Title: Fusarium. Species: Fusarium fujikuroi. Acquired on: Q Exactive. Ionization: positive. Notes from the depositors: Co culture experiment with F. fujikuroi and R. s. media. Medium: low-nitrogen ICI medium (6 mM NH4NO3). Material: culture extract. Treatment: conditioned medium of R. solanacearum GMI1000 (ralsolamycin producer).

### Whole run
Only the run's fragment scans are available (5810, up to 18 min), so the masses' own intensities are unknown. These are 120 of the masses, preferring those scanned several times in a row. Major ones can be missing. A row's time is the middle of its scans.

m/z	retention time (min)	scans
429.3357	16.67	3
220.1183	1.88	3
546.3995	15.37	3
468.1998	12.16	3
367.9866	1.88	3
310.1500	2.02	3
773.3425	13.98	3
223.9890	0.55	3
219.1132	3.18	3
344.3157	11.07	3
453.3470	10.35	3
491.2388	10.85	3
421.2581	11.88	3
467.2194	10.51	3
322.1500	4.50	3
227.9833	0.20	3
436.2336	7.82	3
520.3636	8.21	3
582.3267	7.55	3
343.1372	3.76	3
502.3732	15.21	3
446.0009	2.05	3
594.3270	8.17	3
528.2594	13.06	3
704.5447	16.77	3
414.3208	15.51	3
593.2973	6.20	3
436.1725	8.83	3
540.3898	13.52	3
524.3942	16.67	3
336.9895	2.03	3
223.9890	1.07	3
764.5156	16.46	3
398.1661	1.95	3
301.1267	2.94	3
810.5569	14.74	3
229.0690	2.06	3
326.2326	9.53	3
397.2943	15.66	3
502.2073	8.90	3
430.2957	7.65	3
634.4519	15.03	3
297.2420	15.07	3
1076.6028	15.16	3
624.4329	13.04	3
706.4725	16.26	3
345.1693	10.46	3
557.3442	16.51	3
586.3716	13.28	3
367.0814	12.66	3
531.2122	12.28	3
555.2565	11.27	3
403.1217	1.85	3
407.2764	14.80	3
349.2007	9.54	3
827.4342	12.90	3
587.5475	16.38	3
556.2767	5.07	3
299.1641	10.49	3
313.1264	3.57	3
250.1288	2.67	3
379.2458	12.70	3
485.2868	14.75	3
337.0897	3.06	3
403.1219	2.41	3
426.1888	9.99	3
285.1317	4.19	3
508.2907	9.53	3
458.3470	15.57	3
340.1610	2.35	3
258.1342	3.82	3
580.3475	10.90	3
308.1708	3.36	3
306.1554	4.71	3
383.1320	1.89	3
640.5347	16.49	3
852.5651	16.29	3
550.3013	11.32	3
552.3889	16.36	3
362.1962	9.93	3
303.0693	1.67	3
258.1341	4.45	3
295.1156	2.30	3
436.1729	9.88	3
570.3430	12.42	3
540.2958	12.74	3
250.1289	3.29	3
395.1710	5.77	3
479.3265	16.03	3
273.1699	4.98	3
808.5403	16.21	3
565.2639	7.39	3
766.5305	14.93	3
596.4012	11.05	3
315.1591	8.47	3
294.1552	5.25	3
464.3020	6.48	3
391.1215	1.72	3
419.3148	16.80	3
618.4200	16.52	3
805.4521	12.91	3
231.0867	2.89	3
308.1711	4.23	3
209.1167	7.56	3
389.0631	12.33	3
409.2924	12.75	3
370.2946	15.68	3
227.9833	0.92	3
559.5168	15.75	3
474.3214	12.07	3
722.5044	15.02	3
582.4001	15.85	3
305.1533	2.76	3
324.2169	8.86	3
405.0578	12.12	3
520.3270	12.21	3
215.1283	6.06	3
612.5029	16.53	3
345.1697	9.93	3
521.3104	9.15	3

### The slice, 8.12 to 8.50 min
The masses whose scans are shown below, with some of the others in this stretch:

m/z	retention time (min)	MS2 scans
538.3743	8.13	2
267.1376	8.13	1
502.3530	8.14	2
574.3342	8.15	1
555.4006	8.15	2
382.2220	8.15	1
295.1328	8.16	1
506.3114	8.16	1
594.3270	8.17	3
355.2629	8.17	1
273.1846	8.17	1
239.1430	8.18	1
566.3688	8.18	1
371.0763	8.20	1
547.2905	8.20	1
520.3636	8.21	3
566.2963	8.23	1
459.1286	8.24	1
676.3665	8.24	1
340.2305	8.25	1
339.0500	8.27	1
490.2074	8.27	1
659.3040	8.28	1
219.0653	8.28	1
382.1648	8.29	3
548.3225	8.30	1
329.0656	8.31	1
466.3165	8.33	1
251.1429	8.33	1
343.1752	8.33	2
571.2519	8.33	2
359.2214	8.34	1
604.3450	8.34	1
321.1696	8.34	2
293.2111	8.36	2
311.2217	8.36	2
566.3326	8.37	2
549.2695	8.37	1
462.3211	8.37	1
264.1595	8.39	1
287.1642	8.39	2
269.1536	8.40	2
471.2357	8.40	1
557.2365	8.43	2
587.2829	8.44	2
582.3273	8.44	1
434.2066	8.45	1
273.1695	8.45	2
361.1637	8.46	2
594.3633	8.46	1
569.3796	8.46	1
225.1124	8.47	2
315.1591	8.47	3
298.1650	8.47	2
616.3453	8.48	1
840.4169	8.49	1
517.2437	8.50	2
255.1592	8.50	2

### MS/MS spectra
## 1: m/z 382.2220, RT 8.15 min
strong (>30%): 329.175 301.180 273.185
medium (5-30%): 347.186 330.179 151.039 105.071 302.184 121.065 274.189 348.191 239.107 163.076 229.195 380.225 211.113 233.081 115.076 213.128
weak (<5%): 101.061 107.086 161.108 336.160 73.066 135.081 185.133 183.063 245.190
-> Ion C20H32NO6+, likely [M+NH4]+ of C20H28O6; structure open. Class: Prenol lipids.
Peaks: m/z 347.186 C20H27O5+ loss of H2O + NH3; m/z 329.175 C20H25O4+ loss of 2 H2O + NH3; m/z 301.180 C19H25O3+; m/z 273.185 C18H25O2+; m/z 229.195 C17H25+; m/z 163.076 C10H11O2+; m/z 151.039 C8H7O3+; m/z 115.076 C6H11O2+; m/z 105.071 C8H9+; m/z 101.061 C5H9O2+

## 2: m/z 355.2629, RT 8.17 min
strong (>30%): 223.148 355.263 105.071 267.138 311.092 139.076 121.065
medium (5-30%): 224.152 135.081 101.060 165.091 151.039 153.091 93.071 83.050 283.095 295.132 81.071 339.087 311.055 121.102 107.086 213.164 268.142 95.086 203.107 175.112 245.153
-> Ion formula probably C24H35O2+.
Peaks: m/z 355.263 C24H35O2+ (precursor); m/z 245.153 C16H21O2+; m/z 223.148 C17H19+; m/z 213.164 C16H21+; m/z 203.107 C13H15O2+; m/z 175.112 C12H15O+; m/z 165.091 C10H13O2+; m/z 153.091 C9H13O2+; m/z 139.076 C8H11O2+; m/z 121.102 C9H13+; m/z 107.086 C8H11+; m/z 105.071 C8H9+; m/z 101.060 C5H9O2+; m/z 95.086 C7H11+; m/z 93.071 C7H9+; m/z 83.050 C5H7O+; m/z 81.071 C6H9+

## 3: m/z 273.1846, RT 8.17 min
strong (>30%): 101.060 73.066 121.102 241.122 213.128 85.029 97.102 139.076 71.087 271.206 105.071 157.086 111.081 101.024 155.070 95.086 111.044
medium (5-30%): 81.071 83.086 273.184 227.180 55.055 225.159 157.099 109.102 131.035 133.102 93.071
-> Ion C18H25O2+, likely [M+H]+ of C18H24O2; structure open.
Peaks: m/z 273.184 C18H25O2+ (precursor); m/z 227.180 C17H23+ loss of CH2O2; m/z 213.128 C15H17O+ loss of C3H8O; m/z 139.076 C8H11O2+; m/z 133.102 C10H13+; m/z 121.102 C9H13+; m/z 111.081 C7H11O+; m/z 111.044 C6H7O2+; m/z 109.102 C8H13+; m/z 105.071 C8H9+; m/z 101.060 C5H9O2+; m/z 97.102 C7H13+; m/z 95.086 C7H11+; m/z 93.071 C7H9+; m/z 85.029 C4H5O2+; m/z 83.086 C6H11+; m/z 81.071 C6H9+; m/z 73.066 C4H9O+; m/z 71.087 C5H11+; m/z 55.055 C4H7+
Candidates for C18H24O2 [M+H]+, with the chance of each: Geranyl phenylacetate, CC(C)=CCCC(C)=CCOC(=O)Cc1ccccc1 0.21; other 0.79

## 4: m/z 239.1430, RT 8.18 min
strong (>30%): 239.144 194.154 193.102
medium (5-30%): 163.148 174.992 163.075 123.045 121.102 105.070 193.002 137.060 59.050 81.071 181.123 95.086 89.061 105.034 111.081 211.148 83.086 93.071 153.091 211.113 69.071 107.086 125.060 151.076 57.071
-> Losses from the precursor: CO to 211.148, C2H4 to 211.113, C2H6O to 193.102. By mass alone: 163.148 C12H19+, 121.102 C9H13+, 111.081 C7H11O+, 107.086 C8H11+, 105.070 C8H9+, 95.086 C7H11+, 93.071 C7H9+, 89.061 C4H9O2+, 83.086 C6H11+, 81.071 C6H9+, 69.071 C5H9+. Possible markers: 89.061 (polyethylene glycol unit).

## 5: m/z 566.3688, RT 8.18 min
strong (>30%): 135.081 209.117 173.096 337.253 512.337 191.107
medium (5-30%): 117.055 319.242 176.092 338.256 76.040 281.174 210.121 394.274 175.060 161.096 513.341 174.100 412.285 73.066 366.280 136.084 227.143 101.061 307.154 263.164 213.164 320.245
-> Losses from the precursor: 3 H2O to 512.337. By mass alone: 117.055 C5H9O3+, 101.061 C5H9O2+, 76.040 C2H6NO2+, 73.066 C4H9O+.

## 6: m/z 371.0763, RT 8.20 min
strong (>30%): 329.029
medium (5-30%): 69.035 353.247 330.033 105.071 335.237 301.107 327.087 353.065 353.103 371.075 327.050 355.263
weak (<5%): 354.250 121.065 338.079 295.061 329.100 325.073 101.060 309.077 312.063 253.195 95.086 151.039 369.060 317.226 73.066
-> Ion formula C19H15O8+; adduct and structure open. This ion alone may not settle the call.
Peaks: m/z 371.075 C19H15O8+ (precursor); m/z 353.065 C19H13O7+ loss of H2O; m/z 329.029 C16H9O8+ loss of C3H6; m/z 327.087 C18H15O6+ loss of CO2; m/z 327.050 C17H11O7+ loss of C2H4O; m/z 295.061 C17H11O5+ loss of C2H4O3; m/z 105.071 C8H9+; m/z 69.035 C4H5O+

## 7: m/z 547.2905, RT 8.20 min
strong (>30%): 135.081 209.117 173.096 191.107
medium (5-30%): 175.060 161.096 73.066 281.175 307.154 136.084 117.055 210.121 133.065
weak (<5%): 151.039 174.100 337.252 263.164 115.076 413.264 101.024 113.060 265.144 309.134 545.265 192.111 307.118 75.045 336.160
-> Ion formula probably C30H43O9+. This ion alone may not settle the call.
Peaks: m/z 337.252 C24H33O+; m/z 307.154 C17H23O5+; m/z 281.175 C16H25O4+; m/z 209.117 C12H17O3+; m/z 191.107 C12H15O2+; m/z 175.060 C7H11O5+; m/z 173.096 C12H13O+; m/z 161.096 C11H13O+; m/z 151.039 C8H7O3+; m/z 133.065 C9H9O+; m/z 117.055 C5H9O3+; m/z 73.066 C4H9O+

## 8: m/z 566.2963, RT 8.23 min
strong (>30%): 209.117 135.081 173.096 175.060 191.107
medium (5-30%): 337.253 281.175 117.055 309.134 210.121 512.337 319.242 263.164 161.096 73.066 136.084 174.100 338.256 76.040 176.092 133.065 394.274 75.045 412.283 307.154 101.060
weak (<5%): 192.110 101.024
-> By mass alone: 117.055 C5H9O3+, 101.060 C5H9O2+, 76.040 C2H6NO2+, 75.045 C3H7O2+, 73.066 C4H9O+.

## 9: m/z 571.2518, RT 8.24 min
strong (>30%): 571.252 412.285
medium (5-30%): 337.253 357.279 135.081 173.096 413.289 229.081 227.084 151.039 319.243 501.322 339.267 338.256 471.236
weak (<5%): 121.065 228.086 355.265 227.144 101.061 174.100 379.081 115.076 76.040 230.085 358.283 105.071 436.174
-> By mass alone: 115.076 C6H11O2+, 105.071 C8H9+, 101.061 C5H9O2+, 76.040 C2H6NO2+.

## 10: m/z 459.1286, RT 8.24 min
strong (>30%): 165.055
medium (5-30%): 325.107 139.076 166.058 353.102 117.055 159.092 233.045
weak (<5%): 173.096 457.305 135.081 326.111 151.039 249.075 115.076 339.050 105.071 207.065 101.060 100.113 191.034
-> Ion C23H23O10+, likely [M+H]+ of C23H22O10; structure open.
Peaks: m/z 353.102 C20H17O6+; m/z 325.107 C19H17O5+; m/z 233.045 C12H9O5+; m/z 173.096 C12H13O+; m/z 165.055 C9H9O3+; m/z 139.076 C8H11O2+; m/z 117.055 C5H9O3+

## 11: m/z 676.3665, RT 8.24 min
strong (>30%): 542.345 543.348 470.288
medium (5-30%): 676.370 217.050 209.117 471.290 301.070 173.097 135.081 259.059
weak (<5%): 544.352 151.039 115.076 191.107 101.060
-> Ion C34H55NNaO11+, likely [M+Na]+ of C34H55NO11; structure open. Class: Steroids and steroid derivatives. This ion alone may not settle the call.
Peaks: m/z 676.370 C34H55NNaO11+ (precursor); m/z 542.345 C30H49NNaO6+; m/z 470.288 C26H41NNaO5+; m/z 259.059 C12H12NaO5+; m/z 217.050 C12H9O4+; m/z 209.117 C12H17O3+; m/z 173.097 C12H13O+

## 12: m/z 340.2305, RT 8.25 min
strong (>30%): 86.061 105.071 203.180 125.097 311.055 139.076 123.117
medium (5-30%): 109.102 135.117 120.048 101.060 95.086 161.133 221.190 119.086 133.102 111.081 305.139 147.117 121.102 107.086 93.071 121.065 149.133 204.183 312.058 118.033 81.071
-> Ion formula probably C19H34NO2S+.
Peaks: m/z 221.190 C15H25O+; m/z 203.180 C15H23+; m/z 161.133 C12H17+; m/z 149.133 C11H17+; m/z 147.117 C11H15+; m/z 139.076 C8H11O2+; m/z 135.117 C10H15+; m/z 133.102 C10H13+; m/z 125.097 C8H13O+; m/z 123.117 C9H15+; m/z 121.102 C9H13+; m/z 120.048 C4H10NOS+; m/z 119.086 C9H11+; m/z 118.033 C4H8NOS+; m/z 111.081 C7H11O+; m/z 109.102 C8H13+; m/z 107.086 C8H11+; m/z 105.071 C8H9+; m/z 101.060 C5H9O2+; m/z 95.086 C7H11+; m/z 93.071 C7H9+; m/z 86.061 C4H8NO+; m/z 81.071 C6H9+

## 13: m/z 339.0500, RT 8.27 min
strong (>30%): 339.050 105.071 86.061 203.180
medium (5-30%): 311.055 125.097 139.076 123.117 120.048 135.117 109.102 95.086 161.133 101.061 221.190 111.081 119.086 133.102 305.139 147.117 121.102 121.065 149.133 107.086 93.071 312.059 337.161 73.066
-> Losses from the precursor: CO to 311.055. By mass alone: 135.117 C10H15+, 133.102 C10H13+, 125.097 C8H13O+, 123.117 C9H15+, 121.102 C9H13+, 119.086 C9H11+, 111.081 C7H11O+, 109.102 C8H13+, 107.086 C8H11+, 105.071 C8H9+, 101.061 C5H9O2+, 95.086 C7H11+, 93.071 C7H9+, 86.061 C4H8NO+, 73.066 C4H9O+.

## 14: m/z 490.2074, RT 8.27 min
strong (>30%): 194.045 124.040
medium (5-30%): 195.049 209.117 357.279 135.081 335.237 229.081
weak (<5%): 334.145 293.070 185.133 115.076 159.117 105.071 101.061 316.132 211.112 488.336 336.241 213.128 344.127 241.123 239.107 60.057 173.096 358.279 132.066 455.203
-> By mass alone: 124.040 C6H6NO2+.

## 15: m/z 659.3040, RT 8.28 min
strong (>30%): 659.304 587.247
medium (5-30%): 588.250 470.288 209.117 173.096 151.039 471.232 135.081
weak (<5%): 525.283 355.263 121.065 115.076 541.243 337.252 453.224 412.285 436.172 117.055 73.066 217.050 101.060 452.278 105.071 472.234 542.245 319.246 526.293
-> By mass alone: 117.055 C5H9O3+, 115.076 C6H11O2+.

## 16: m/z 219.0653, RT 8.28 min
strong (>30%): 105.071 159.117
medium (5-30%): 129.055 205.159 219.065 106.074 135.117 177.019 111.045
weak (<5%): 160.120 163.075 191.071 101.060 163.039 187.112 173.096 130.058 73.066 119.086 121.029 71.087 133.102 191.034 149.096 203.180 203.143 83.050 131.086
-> Ion formula probably C12H11O4+.
Peaks: m/z 219.065 C12H11O4+ (precursor); m/z 191.071 C11H11O3+ loss of CO; m/z 177.019 C9H5O4+ loss of C3H6; m/z 163.075 C10H11O2+ loss of C2O2; m/z 163.039 C9H7O3+ loss of C3H4O; m/z 111.045 C6H7O2+; m/z 105.071 C8H9+

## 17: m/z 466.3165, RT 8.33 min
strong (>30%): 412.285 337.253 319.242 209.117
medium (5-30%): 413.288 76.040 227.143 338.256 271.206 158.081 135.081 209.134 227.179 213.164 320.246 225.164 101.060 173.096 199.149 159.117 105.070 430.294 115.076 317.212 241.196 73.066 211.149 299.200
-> Formula C26H43NO6, ion [M+H]+. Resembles glycocholic acid (C12C(O)CC3CC(O)CCC3(C)C1CC(O)C1(C)C(C(C)CCC(=O)NCC(=O)O)CCC21) but not peak for peak; possibly an isomer. Compound class: Steroids and steroid derivatives.
Peaks: m/z 430.294 C26H40NO4+ loss of 2 H2O; m/z 412.285 C26H38NO3+ loss of 3 H2O; m/z 337.253 C24H33O+; m/z 319.242 C24H31+; m/z 241.196 C18H25+; m/z 227.143 C16H19O+; m/z 225.164 C17H21+; m/z 213.164 C16H21+; m/z 211.149 C16H19+; m/z 209.134 C16H17+; m/z 199.149 C15H19+; m/z 159.117 C12H15+; m/z 158.081 C7H12NO3+; m/z 105.070 C8H9+; m/z 76.040 C2H6NO2+

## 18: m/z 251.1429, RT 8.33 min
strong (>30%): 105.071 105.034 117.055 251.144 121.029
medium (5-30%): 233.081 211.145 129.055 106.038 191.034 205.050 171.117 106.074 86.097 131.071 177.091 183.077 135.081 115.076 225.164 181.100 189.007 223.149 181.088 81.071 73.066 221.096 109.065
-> By mass alone: 171.117 C13H15+, 131.071 C6H11O3+, 117.055 C5H9O3+, 115.076 C6H11O2+, 109.065 C7H9O+, 105.071 C8H9+, 86.097 C5H12N+, 81.071 C6H9+, 73.066 C4H9O+.

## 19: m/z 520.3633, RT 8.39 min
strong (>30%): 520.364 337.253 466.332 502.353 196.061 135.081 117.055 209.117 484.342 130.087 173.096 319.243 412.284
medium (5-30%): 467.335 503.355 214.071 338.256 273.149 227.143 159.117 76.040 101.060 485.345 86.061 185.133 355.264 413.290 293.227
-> Ion formula probably C30H50NO6+. A better scan would help confirm this.
Peaks: m/z 520.364 C30H50NO6+ (precursor); m/z 502.353 C30H48NO5+ loss of H2O; m/z 484.342 C30H46NO4+ loss of 2 H2O; m/z 466.332 C30H44NO3+ loss of 3 H2O; m/z 412.284 C23H40O6+•; m/z 355.264 C24H35O2+; m/z 273.149 C17H21O3+; m/z 227.143 C16H19O+; m/z 214.071 C9H12NO5+; m/z 209.117 C12H17O3+; m/z 196.061 C9H10NO4+; m/z 185.133 C14H17+; m/z 173.096 C12H13O+; m/z 159.117 C12H15+; m/z 130.087 C6H12NO2+; m/z 117.055 C5H9O3+; m/z 101.060 C5H9O2+; m/z 86.061 C4H8NO+; m/z 76.040 C2H6NO2+

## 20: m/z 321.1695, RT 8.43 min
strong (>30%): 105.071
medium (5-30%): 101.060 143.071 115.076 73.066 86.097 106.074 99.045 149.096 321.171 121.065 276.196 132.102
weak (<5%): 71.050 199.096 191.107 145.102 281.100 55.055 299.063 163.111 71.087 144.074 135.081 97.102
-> Ion formula probably C18H25O5+.
Peaks: m/z 321.171 C18H25O5+ (precursor); m/z 149.096 C10H13O+; m/z 143.071 C7H11O3+; m/z 115.076 C6H11O2+; m/z 105.071 C8H9+; m/z 101.060 C5H9O2+; m/z 99.045 C5H7O2+; m/z 73.066 C4H9O+

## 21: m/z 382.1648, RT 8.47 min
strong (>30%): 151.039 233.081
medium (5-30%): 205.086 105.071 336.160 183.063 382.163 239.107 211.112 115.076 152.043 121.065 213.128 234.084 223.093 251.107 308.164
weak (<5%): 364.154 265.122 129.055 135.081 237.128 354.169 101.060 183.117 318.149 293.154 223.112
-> Ion C22H24NO5+, likely [M+H]+ of C22H23NO5; structure open.
Peaks: m/z 382.163 C22H24NO5+ (precursor); m/z 364.154 C22H22NO4+ loss of H2O; m/z 336.160 C21H22NO3+ loss of CH2O2; m/z 308.164 C20H22NO2+ loss of C2H2O3; m/z 251.107 C17H15O2+; m/z 239.107 C16H15O2+; m/z 233.081 C13H13O4+; m/z 213.128 C15H17O+; m/z 211.112 C15H15O+; m/z 205.086 C12H13O3+; m/z 151.039 C8H7O3+; m/z 129.055 C6H9O3+; m/z 115.076 C6H11O2+; m/z 105.071 C8H9+

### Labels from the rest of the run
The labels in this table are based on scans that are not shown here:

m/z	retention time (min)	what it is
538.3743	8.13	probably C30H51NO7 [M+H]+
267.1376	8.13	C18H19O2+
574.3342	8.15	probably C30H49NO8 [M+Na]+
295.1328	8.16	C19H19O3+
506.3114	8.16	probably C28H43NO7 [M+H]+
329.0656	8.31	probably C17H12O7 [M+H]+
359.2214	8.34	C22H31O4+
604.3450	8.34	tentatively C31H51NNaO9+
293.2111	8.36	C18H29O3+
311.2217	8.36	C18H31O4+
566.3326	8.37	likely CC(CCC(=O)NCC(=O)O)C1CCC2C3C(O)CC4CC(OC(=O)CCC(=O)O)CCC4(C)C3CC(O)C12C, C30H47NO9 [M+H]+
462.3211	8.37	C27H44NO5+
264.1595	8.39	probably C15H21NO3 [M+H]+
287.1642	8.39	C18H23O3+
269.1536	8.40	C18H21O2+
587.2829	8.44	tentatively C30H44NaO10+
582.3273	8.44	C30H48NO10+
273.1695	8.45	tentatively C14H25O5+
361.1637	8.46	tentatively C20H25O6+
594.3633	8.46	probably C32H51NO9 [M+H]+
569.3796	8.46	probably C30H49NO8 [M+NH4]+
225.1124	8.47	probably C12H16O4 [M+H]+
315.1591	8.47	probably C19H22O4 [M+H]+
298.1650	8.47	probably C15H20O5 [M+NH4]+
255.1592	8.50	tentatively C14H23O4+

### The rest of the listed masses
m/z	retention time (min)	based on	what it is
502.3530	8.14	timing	probably [M+H-2H2O]+ of the molecule that gives 538.3743 (C30H51NO7)
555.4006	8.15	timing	probably [M+NH4]+ of the molecule that gives 538.3743 (C30H51NO7)
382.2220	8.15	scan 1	probably C20H28O6 [M+NH4]+
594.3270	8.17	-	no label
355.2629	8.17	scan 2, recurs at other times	tentatively C24H35O2+ (perhaps background, or a peak's tail)
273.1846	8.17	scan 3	probably C18H24O2 [M+H]+
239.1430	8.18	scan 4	no label
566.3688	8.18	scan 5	no label
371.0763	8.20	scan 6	probably C19H15O8+
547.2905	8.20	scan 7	tentatively C30H43O9+
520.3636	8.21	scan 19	tentatively C30H50NO6+
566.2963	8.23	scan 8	no label
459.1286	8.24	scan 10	probably C23H22O10 [M+H]+
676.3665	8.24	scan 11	probably C34H55NO11 [M+Na]+
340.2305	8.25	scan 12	tentatively C19H34NO2S+
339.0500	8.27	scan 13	no label
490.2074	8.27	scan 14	no label
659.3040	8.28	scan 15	no label
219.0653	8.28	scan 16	tentatively C12H11O4+
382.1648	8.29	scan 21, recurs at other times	probably C22H23NO5 [M+H]+ (perhaps background, or a peak's tail)
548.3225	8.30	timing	probably [M+H-H2O]+ of the molecule that gives 566.3326 (C30H47NO9)
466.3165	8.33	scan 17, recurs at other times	tentatively glycocholic acid or an isomer, C26H43NO6 [M+H]+ (perhaps background, or a peak's tail)
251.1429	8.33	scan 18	no label
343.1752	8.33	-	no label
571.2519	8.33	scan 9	no label
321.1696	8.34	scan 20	tentatively C18H25O5+
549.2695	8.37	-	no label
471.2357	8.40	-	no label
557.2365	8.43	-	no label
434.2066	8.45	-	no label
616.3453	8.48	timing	probably [M+Na]+ of the molecule that gives 594.3633 (C32H51NO9)
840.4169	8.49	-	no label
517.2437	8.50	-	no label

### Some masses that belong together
- At 8.13 min, 3 masses probably come from one molecule, C30H51NO7: 538.3743 [M+H]+, 555.4006 [M+NH4]+ and 502.3530 [M+H-2H2O]+.
- At 8.37 min, 2 masses probably come from one molecule, likely CC(CCC(=O)NCC(=O)O)C1CCC2C3C(O)CC4CC(OC(=O)CCC(=O)O)CCC4(C)C3CC(O)C12C (C30H47NO9): 566.3326 [M+H]+ and 548.3225 [M+H-H2O]+.
- At 8.46 min, 2 masses probably come from one molecule, C32H51NO9: 594.3633 [M+H]+ and 616.3453 [M+Na]+.